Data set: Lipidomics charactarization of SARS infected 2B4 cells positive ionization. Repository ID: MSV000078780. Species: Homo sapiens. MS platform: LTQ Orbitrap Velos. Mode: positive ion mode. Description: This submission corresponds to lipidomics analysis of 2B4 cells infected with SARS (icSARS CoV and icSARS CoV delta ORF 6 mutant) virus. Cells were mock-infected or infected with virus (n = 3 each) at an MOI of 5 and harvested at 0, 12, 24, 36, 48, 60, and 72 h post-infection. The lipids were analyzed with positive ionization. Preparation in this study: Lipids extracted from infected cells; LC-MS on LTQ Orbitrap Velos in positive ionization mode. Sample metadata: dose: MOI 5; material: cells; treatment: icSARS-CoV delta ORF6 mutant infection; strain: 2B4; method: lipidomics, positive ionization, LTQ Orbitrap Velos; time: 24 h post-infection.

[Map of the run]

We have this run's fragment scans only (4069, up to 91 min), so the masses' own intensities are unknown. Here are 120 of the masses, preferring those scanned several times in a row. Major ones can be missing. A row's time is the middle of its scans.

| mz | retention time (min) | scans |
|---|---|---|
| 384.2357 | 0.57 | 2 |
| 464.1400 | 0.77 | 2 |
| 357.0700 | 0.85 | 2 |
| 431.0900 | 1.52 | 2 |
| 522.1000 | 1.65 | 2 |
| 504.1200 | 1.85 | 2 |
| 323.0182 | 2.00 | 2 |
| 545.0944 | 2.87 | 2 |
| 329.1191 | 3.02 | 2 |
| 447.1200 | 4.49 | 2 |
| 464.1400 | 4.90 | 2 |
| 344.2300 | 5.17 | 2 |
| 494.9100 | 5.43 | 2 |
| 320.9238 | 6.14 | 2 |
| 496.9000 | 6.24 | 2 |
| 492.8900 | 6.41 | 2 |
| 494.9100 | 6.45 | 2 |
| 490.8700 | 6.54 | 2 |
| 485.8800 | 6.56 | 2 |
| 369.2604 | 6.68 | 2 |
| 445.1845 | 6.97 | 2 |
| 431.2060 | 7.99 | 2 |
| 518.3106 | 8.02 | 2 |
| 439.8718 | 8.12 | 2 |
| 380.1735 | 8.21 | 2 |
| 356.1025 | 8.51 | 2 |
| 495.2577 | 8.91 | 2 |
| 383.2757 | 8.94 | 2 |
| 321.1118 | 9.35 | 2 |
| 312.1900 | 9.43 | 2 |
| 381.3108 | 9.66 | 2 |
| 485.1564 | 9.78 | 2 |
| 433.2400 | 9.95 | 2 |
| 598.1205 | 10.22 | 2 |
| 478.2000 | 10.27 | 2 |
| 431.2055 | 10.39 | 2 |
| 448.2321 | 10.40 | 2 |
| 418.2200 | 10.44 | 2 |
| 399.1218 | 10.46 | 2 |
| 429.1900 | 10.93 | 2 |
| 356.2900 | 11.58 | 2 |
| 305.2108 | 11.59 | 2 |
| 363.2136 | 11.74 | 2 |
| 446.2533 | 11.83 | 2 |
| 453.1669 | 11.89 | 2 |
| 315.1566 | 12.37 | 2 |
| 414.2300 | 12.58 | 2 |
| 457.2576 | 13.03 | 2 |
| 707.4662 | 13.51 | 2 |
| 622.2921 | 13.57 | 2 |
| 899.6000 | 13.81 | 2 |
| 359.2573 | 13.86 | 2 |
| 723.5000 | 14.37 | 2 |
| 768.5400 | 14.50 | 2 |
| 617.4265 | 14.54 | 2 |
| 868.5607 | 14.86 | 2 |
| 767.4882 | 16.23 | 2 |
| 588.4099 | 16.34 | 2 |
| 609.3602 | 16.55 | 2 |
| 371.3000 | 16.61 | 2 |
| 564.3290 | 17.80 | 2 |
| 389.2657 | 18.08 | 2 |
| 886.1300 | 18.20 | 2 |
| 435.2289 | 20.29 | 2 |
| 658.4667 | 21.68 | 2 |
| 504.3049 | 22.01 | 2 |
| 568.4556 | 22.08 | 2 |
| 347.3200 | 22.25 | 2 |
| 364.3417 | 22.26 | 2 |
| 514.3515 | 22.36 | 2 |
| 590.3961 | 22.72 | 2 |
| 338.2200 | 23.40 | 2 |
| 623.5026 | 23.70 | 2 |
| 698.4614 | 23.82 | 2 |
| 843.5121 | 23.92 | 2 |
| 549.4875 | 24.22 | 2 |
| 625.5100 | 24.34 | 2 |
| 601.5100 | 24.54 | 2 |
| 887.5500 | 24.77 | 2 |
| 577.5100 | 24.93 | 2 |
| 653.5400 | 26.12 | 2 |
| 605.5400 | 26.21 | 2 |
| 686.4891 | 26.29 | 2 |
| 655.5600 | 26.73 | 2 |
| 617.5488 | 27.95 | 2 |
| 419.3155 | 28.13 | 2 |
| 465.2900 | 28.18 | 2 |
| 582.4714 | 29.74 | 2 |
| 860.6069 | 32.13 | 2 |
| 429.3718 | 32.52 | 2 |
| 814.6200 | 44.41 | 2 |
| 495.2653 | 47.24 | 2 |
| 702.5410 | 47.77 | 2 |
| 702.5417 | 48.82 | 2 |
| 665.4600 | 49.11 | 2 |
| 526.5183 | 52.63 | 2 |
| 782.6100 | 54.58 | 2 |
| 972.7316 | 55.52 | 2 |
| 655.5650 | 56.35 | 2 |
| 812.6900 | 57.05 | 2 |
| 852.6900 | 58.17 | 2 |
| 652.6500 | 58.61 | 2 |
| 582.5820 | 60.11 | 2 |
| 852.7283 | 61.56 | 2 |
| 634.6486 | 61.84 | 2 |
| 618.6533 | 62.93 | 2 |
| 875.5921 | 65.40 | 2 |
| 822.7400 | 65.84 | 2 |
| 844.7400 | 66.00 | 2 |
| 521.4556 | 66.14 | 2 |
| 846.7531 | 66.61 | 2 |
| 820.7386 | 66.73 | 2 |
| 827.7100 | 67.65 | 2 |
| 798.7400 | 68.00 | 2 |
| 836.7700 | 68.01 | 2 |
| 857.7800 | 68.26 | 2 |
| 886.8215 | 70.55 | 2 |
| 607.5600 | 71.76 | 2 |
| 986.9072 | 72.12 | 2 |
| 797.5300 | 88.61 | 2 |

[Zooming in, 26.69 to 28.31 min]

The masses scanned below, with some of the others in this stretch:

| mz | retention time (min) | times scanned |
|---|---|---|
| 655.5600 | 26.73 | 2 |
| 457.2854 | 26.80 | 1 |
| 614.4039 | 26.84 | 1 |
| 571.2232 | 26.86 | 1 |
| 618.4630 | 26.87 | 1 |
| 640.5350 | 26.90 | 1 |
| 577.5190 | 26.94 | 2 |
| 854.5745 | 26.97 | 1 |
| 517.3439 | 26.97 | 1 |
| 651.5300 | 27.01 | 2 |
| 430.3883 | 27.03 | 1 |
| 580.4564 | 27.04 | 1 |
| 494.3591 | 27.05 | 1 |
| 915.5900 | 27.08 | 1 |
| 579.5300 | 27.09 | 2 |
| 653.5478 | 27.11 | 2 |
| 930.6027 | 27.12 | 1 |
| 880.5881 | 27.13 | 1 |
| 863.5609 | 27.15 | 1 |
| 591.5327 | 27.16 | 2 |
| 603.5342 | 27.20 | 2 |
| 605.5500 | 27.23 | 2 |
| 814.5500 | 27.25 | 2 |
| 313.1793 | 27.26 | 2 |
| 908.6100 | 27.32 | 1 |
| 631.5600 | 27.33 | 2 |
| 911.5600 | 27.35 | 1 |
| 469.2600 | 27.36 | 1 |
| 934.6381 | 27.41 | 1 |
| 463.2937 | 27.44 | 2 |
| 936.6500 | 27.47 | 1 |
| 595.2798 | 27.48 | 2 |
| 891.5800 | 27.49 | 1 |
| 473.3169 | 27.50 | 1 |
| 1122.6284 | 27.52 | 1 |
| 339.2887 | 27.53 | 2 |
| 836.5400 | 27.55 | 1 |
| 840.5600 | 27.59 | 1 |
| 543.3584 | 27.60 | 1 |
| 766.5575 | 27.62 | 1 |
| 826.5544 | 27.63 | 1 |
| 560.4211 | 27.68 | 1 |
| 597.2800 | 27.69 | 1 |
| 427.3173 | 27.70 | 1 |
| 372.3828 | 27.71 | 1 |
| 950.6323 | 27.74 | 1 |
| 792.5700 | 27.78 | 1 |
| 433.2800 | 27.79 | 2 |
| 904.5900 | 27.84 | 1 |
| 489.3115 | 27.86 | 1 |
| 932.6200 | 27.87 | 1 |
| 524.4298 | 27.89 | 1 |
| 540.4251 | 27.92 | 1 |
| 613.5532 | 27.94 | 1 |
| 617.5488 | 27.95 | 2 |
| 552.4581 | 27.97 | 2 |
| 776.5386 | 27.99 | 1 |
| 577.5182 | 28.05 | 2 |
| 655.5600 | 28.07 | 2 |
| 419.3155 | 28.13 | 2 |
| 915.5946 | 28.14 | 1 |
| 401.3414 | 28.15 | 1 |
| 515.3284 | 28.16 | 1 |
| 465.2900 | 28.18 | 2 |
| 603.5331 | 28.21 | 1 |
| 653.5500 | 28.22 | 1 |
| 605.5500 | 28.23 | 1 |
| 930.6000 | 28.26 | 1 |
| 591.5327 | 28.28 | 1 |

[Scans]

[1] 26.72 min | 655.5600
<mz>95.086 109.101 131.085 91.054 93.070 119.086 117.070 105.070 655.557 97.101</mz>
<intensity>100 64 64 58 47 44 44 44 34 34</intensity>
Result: Small ions: 131.085 C10H11+, 109.101 C8H13+, 95.086 C7H11+, 93.070 C7H9+, 91.054 C7H7+. Candidate ion formulas, none certain: C38H75N2O6+ 0.60.

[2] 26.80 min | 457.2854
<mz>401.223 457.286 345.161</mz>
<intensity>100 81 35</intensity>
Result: Mass differences fit C4H8 to 401.223. Likely formula C28H41O3P ([M+H]+, ion C28H42O3P+).
Possible structures for C28H41O3P [M+H]+ (probability):
  CC(C)(C)c1cc(C(C)(C)C)c2op(O)oc3c(C(C)(C)C)cc(C(C)(C)C)cc3c2c1: 0.27
  something else: 0.73

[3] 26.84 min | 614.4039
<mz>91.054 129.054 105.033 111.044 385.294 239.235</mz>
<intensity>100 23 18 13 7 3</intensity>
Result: Likely formula C36H52O7 ([M+NH4]+, ion C36H56NO7+).
Possible structures for C36H52O7 [M+NH4]+ (probability):
  CCCCCCCCCCCCCCCC(=O)OCC(O)C1OC(c2ccccc2)OC2COC(c3ccccc3)OC21: 0.18
  CC(C)CCCCCCCCCCCCC(=O)OCC(O)C1OC(c2ccccc2)OC2COC(c3ccccc3)OC21: 0.10
  something else: 0.72

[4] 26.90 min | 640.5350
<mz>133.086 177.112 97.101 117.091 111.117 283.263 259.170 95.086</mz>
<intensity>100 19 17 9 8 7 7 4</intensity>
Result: [M+NH4]+ of C34H70O9; a weak lead is CCCCCCCCCCCCCCCCCCOCCOCCOCCOCCOCCOCCOCCOCCO or something close to it. Likely class: Organooxygen compounds.

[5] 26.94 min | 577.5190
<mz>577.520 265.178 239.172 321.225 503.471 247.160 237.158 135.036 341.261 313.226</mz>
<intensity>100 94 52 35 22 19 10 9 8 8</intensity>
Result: Ion formula C37H69O4+; adduct and structure open. This scan alone may not settle the call.

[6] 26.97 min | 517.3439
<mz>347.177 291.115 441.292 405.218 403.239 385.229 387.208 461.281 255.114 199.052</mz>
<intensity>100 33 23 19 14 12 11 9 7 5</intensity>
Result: Best ion formula, uncertain: C31H50O4P+.

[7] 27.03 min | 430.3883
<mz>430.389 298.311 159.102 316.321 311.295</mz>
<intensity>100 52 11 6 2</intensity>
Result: Best ion formula, uncertain: C25H52NO4+.

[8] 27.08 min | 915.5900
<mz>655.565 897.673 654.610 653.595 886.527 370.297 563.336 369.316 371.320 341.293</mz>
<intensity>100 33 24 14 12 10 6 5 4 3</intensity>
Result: Likely the lipid PI 40:4 (C49H87O13P, [M+H]+). This scan alone may not settle the call.

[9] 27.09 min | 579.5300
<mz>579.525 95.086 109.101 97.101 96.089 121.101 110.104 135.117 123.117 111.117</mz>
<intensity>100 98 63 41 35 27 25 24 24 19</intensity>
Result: Small ions: 135.117 C10H15+, 121.101 C9H13+, 109.101 C8H13+, 97.101 C7H13+, 95.086 C7H11+.

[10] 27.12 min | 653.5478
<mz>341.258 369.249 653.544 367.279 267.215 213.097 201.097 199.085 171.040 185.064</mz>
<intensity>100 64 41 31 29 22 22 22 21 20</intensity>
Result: Ion formula C43H73O4+; adduct and structure open. This scan alone may not settle the call. Some main peaks are unassigned, so the spectrum may be mixed.

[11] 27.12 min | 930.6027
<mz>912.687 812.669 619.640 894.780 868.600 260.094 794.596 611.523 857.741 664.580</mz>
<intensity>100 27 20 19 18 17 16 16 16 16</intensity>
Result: Best ion formula, uncertain: C49H89NO13P+. This scan alone may not settle the call. Some main peaks are unassigned, so the spectrum may be mixed.

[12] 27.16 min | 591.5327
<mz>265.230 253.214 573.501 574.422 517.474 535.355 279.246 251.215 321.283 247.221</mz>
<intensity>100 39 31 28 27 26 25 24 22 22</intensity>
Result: Ion formula C38H71O4+; adduct and structure open. This scan alone may not settle the call. Some main peaks are unassigned, so the spectrum may be mixed.

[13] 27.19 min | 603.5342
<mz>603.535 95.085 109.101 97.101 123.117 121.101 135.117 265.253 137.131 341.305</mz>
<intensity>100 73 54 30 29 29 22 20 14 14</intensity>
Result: Likely formula C39H72O5 ([M+H-H2O]+, ion C39H71O4+). Likely class: Glycerolipids.

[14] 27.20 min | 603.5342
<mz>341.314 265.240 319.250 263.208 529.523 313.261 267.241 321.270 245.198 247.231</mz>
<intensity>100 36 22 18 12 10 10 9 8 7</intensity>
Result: Ion formula C39H71O4+; adduct and structure open. This scan alone may not settle the call. Some main peaks are unassigned, so the spectrum may be mixed.

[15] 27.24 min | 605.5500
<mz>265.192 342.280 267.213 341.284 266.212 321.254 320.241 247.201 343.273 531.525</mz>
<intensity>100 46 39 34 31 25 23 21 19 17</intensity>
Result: Ion formula C39H73O4+; adduct and structure open. This scan alone may not settle the call.

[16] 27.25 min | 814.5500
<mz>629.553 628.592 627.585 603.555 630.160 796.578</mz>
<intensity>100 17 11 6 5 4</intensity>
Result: Best ion formula, uncertain: C44H79NO10P+. The selected precursor is its M+2 isotope peak.

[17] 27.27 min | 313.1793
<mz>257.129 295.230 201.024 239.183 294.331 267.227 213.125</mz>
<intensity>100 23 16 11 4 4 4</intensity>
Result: Ion formula C20H25O3+; adduct and structure open. This scan alone may not settle the call. Some main peaks are unassigned, so the spectrum may be mixed.

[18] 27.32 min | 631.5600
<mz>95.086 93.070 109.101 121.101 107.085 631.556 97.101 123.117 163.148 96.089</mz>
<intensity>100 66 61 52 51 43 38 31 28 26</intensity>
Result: Small ions: 121.101 C9H13+, 109.101 C8H13+, 107.085 C8H11+, 95.086 C7H11+, 93.070 C7H9+. Candidate ion formulas, none certain: C36H75N2O6+ 0.31.

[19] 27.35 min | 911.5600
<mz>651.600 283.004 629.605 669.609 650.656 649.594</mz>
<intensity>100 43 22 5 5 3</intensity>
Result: Likely the lipid PI 38:3 (C47H85O13P, [M+Na]+). This scan alone may not settle the call.

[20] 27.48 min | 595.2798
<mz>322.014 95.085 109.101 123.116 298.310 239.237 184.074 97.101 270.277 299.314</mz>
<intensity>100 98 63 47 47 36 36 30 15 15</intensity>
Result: Small ions: 123.116 C9H15+, 109.101 C8H13+, 97.101 C7H13+, 95.085 C7H11+.

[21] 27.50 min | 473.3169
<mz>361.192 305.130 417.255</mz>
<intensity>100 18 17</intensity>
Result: Mass differences fit C4H8 to 417.255. Best ion formula, uncertain: C29H46O3P+. Likely class: Benzene and substituted derivatives.

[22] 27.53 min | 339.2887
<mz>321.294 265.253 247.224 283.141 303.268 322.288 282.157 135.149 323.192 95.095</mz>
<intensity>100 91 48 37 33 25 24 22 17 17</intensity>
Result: Mass differences fit 2 H2O to 303.268. Likely formula C21H38O3 ([M+H]+, ion C21H39O3+). Some main peaks are unassigned, so the spectrum may be mixed.

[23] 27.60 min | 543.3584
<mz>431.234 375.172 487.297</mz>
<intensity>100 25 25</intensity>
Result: Fragment formulas: 487.297 C29H44O4P+, 431.234 C25H36O4P+, 375.172 C21H28O4P+. Likely formula C33H51O4P ([M+H]+, ion C33H52O4P+).

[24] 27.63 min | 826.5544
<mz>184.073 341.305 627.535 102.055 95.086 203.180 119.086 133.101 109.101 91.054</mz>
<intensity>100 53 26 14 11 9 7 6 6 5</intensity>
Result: Likely formula C45H80NO10P ([M+H]+, ion C45H81NO10P+). Likely class: Glycerophospholipids. This scan alone may not settle the call.
Possible structures for C45H80NO10P [M+H]+ (probability):
  CCCCCC=CCC=CCC=CCC=CCCCC(=O)OC(COC(=O)CCCCCCCCCCCCCCCCC)COP(=O)(O)OCCNCC(=O)O: 0.20
  something else: 0.80

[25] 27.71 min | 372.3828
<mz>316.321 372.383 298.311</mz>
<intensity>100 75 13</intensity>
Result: Ion formula C23H50NO2+; adduct and structure open.

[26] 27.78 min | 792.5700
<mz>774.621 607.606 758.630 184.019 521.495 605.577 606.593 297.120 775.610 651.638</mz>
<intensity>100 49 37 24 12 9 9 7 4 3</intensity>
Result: Best ion formula, uncertain: C42H83NO10P+. This scan alone may not settle the call. Some main peaks are unassigned, so the spectrum may be mixed.

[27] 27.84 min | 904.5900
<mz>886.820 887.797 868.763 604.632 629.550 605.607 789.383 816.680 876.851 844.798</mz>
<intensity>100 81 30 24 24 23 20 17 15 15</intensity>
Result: Best ion formula, uncertain: C47H87NO13P+. Some main peaks are unassigned, so the spectrum may be mixed.

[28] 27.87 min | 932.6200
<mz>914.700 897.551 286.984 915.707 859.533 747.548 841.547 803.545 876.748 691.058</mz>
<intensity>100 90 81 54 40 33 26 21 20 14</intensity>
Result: Best ion formula, uncertain: C49H91NO13P+.

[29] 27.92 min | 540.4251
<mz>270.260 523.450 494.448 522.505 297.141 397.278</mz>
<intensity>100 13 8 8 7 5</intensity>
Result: Best ion formula, uncertain: C31H58NO6+. This scan alone may not settle the call. Some main peaks are unassigned, so the spectrum may be mixed.

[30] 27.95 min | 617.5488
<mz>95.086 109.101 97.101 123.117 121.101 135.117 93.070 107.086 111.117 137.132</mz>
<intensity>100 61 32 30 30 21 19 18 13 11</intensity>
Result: Ion formula C40H73O4+; adduct and structure open. Likely class: Glycerolipids.

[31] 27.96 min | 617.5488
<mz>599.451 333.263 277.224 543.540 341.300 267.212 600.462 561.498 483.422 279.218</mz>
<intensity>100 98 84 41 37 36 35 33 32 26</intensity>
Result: Ion formula C40H73O4+; adduct and structure open. This scan alone may not settle the call. Some main peaks are unassigned, so the spectrum may be mixed.

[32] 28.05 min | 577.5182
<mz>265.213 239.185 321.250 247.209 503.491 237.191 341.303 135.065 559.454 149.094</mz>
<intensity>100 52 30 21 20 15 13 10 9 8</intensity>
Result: Best ion formula, uncertain: C37H69O4+. This scan alone may not settle the call. Some main peaks are unassigned, so the spectrum may be mixed.

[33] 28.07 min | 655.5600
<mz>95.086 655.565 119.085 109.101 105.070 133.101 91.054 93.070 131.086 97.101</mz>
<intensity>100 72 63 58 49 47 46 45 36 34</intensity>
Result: Small ions: 133.101 C10H13+, 119.085 C9H11+, 109.101 C8H13+, 105.070 C8H9+, 95.086 C7H11+.

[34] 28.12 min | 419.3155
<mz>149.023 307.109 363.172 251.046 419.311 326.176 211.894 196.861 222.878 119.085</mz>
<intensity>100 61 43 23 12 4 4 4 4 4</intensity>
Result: Likely formula C26H42O4 ([M+H]+, ion C26H43O4+).

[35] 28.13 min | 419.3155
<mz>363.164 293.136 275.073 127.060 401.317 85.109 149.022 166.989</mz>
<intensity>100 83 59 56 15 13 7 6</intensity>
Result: Ion formula C26H43O4+; adduct and structure open. This scan alone may not settle the call. Some main peaks are unassigned, so the spectrum may be mixed.

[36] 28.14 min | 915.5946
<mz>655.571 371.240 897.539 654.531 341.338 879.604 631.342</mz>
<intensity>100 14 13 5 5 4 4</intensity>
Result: Best ion formula, uncertain: C49H88O13P+. This scan alone may not settle the call.

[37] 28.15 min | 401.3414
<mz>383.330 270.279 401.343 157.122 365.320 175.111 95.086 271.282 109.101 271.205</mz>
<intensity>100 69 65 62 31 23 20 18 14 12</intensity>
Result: Mass differences fit H2O to 383.330, 2 H2O to 365.320. Likely formula C27H44O2 ([M+H]+, ion C27H45O2+). Likely class: Steroids and steroid derivatives.
Possible structures for C27H44O2 [M+H]+ (probability):
  CC(C)CCCC(C)C1CCC2C3CC(O)C4=CC(=O)CCC4(C)C3CCC12C: 0.07
  7-Oxocholesterol, CC(C)CCCC(C)C1CCC2C3C(=O)C=C4CC(O)CCC4(C)C3CCC12C: 0.05
  7-Dehydrocholesterol 5,6-oxide, CC(C)CCCC(C)C1CCC2C3=CC4OC45CC(O)CCC5(C)C3CCC21C: 0.04
  something else: 0.84

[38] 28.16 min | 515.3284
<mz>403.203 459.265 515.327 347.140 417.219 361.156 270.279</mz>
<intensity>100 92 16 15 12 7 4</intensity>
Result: Mass differences fit C4H8 to 459.265. Likely formula C31H47O4P ([M+H]+, ion C31H48O4P+).

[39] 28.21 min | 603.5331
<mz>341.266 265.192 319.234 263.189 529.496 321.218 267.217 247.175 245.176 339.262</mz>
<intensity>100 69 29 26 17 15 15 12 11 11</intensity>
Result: Ion formula C39H71O4+; adduct and structure open. This scan alone may not settle the call.

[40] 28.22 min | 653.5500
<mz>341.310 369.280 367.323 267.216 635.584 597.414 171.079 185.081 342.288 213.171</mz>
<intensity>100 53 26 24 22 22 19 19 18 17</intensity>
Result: Ion formula C43H73O4+; adduct and structure open. This scan alone may not settle the call. Some main peaks are unassigned, so the spectrum may be mixed.

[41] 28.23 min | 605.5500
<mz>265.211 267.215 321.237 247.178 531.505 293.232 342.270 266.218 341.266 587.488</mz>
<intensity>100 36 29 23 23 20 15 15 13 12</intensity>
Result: Best ion formula, uncertain: C39H73O4+. This scan alone may not settle the call. Some main peaks are unassigned, so the spectrum may be mixed.

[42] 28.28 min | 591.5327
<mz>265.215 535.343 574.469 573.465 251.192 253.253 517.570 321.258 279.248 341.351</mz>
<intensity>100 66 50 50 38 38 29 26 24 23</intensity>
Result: Peaks explained: 265.215 C17H29O2+, 253.253 C17H33O+. Best ion formula, uncertain: C38H71O4+.

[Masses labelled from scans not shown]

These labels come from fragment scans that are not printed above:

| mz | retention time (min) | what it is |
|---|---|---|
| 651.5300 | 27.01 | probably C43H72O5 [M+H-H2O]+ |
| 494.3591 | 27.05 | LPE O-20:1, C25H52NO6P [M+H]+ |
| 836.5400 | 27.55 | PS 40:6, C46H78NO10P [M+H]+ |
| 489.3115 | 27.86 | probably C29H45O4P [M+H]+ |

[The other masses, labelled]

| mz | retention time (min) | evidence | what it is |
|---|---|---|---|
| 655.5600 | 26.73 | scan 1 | unknown |
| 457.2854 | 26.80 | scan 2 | probably C28H41O3P [M+H]+ |
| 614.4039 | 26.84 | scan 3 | probably C36H52O7 [M+NH4]+ |
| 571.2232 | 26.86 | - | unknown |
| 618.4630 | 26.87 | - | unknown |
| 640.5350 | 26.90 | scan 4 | tentatively CCCCCCCCCCCCCCCCCCOCCOCCOCCOCCOCCOCCOCCOCCO or an isomer, C34H70O9 [M+NH4]+, usually a lab contaminant |
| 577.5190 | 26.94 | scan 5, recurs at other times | probably C37H69O4+ (perhaps background, or a peak's tail) |
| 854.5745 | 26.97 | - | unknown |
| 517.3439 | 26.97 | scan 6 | tentatively C31H50O4P+ |
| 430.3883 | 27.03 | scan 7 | tentatively C25H52NO4+ |
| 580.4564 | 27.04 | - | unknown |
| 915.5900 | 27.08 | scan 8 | likely PI 40:4, C49H87O13P [M+H]+ |
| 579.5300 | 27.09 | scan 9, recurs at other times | unknown (perhaps background, or a peak's tail) |
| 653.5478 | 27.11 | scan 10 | probably C43H73O4+ (the spectrum may be mixed) |
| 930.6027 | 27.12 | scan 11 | tentatively C49H89NO13P+ (the spectrum may be mixed) |
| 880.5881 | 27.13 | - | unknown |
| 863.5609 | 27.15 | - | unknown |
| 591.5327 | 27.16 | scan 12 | probably C38H71O4+ (the spectrum may be mixed) |
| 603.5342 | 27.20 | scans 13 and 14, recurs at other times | probably C39H72O5 [M+H-H2O]+ (perhaps background, or a peak's tail) |
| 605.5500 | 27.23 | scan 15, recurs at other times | probably C39H73O4+ (perhaps background, or a peak's tail) |
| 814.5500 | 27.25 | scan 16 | perhaps an isotope peak of C44H79NO10P+ |
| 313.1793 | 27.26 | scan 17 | probably C20H25O3+ (the spectrum may be mixed) |
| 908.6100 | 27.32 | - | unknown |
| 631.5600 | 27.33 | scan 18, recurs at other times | unknown (perhaps background, or a peak's tail) |
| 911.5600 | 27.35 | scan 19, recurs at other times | likely PI 38:3, C47H85O13P [M+Na]+ (perhaps background, or a peak's tail) |
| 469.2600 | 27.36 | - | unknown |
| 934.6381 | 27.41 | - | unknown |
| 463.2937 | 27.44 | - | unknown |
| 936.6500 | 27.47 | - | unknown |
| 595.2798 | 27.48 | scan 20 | unknown |
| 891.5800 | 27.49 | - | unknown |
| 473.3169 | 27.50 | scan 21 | tentatively C29H46O3P+ |
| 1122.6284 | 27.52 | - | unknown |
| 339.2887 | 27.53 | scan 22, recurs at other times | probably C21H38O3 [M+H]+ (the spectrum may be mixed) (perhaps background, or a peak's tail) |
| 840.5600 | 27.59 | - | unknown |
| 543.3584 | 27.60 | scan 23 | probably C33H51O4P [M+H]+ |
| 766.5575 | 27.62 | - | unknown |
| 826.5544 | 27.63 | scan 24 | probably C45H80NO10P [M+H]+ |
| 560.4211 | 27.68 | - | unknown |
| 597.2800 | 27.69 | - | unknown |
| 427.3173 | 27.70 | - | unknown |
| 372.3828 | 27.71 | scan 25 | C23H50NO2+ |
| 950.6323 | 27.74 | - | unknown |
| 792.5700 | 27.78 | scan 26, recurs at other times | tentatively C42H83NO10P+ (the spectrum may be mixed) (perhaps background, or a peak's tail) |
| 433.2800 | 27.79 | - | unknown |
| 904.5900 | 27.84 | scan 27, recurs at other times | tentatively C47H87NO13P+ (the spectrum may be mixed) (perhaps background, or a peak's tail) |
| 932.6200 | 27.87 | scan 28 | tentatively C49H91NO13P+ |
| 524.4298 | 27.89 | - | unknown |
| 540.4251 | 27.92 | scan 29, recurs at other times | tentatively C31H58NO6+ (the spectrum may be mixed) (perhaps background, or a peak's tail) |
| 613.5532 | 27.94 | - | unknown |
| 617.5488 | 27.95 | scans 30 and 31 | C40H73O4+ |
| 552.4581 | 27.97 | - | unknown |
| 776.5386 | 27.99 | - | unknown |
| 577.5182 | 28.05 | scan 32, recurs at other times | tentatively C37H69O4+ (the spectrum may be mixed) (perhaps background, or a peak's tail) |
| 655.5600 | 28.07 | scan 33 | unknown |
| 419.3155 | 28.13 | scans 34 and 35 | probably C26H42O4 [M+H]+ |
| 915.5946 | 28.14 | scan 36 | tentatively C49H88O13P+ |
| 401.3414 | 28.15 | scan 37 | probably C27H44O2 [M+H]+ |
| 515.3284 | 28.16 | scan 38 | probably C31H47O4P [M+H]+ |
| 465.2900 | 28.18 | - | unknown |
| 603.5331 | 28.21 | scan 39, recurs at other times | probably C39H71O4+ (perhaps background, or a peak's tail) |
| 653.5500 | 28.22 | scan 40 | probably C43H73O4+ (the spectrum may be mixed) |
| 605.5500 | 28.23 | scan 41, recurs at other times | tentatively C39H73O4+ (the spectrum may be mixed) (perhaps background, or a peak's tail) |
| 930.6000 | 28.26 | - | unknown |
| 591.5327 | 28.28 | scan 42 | tentatively C38H71O4+ |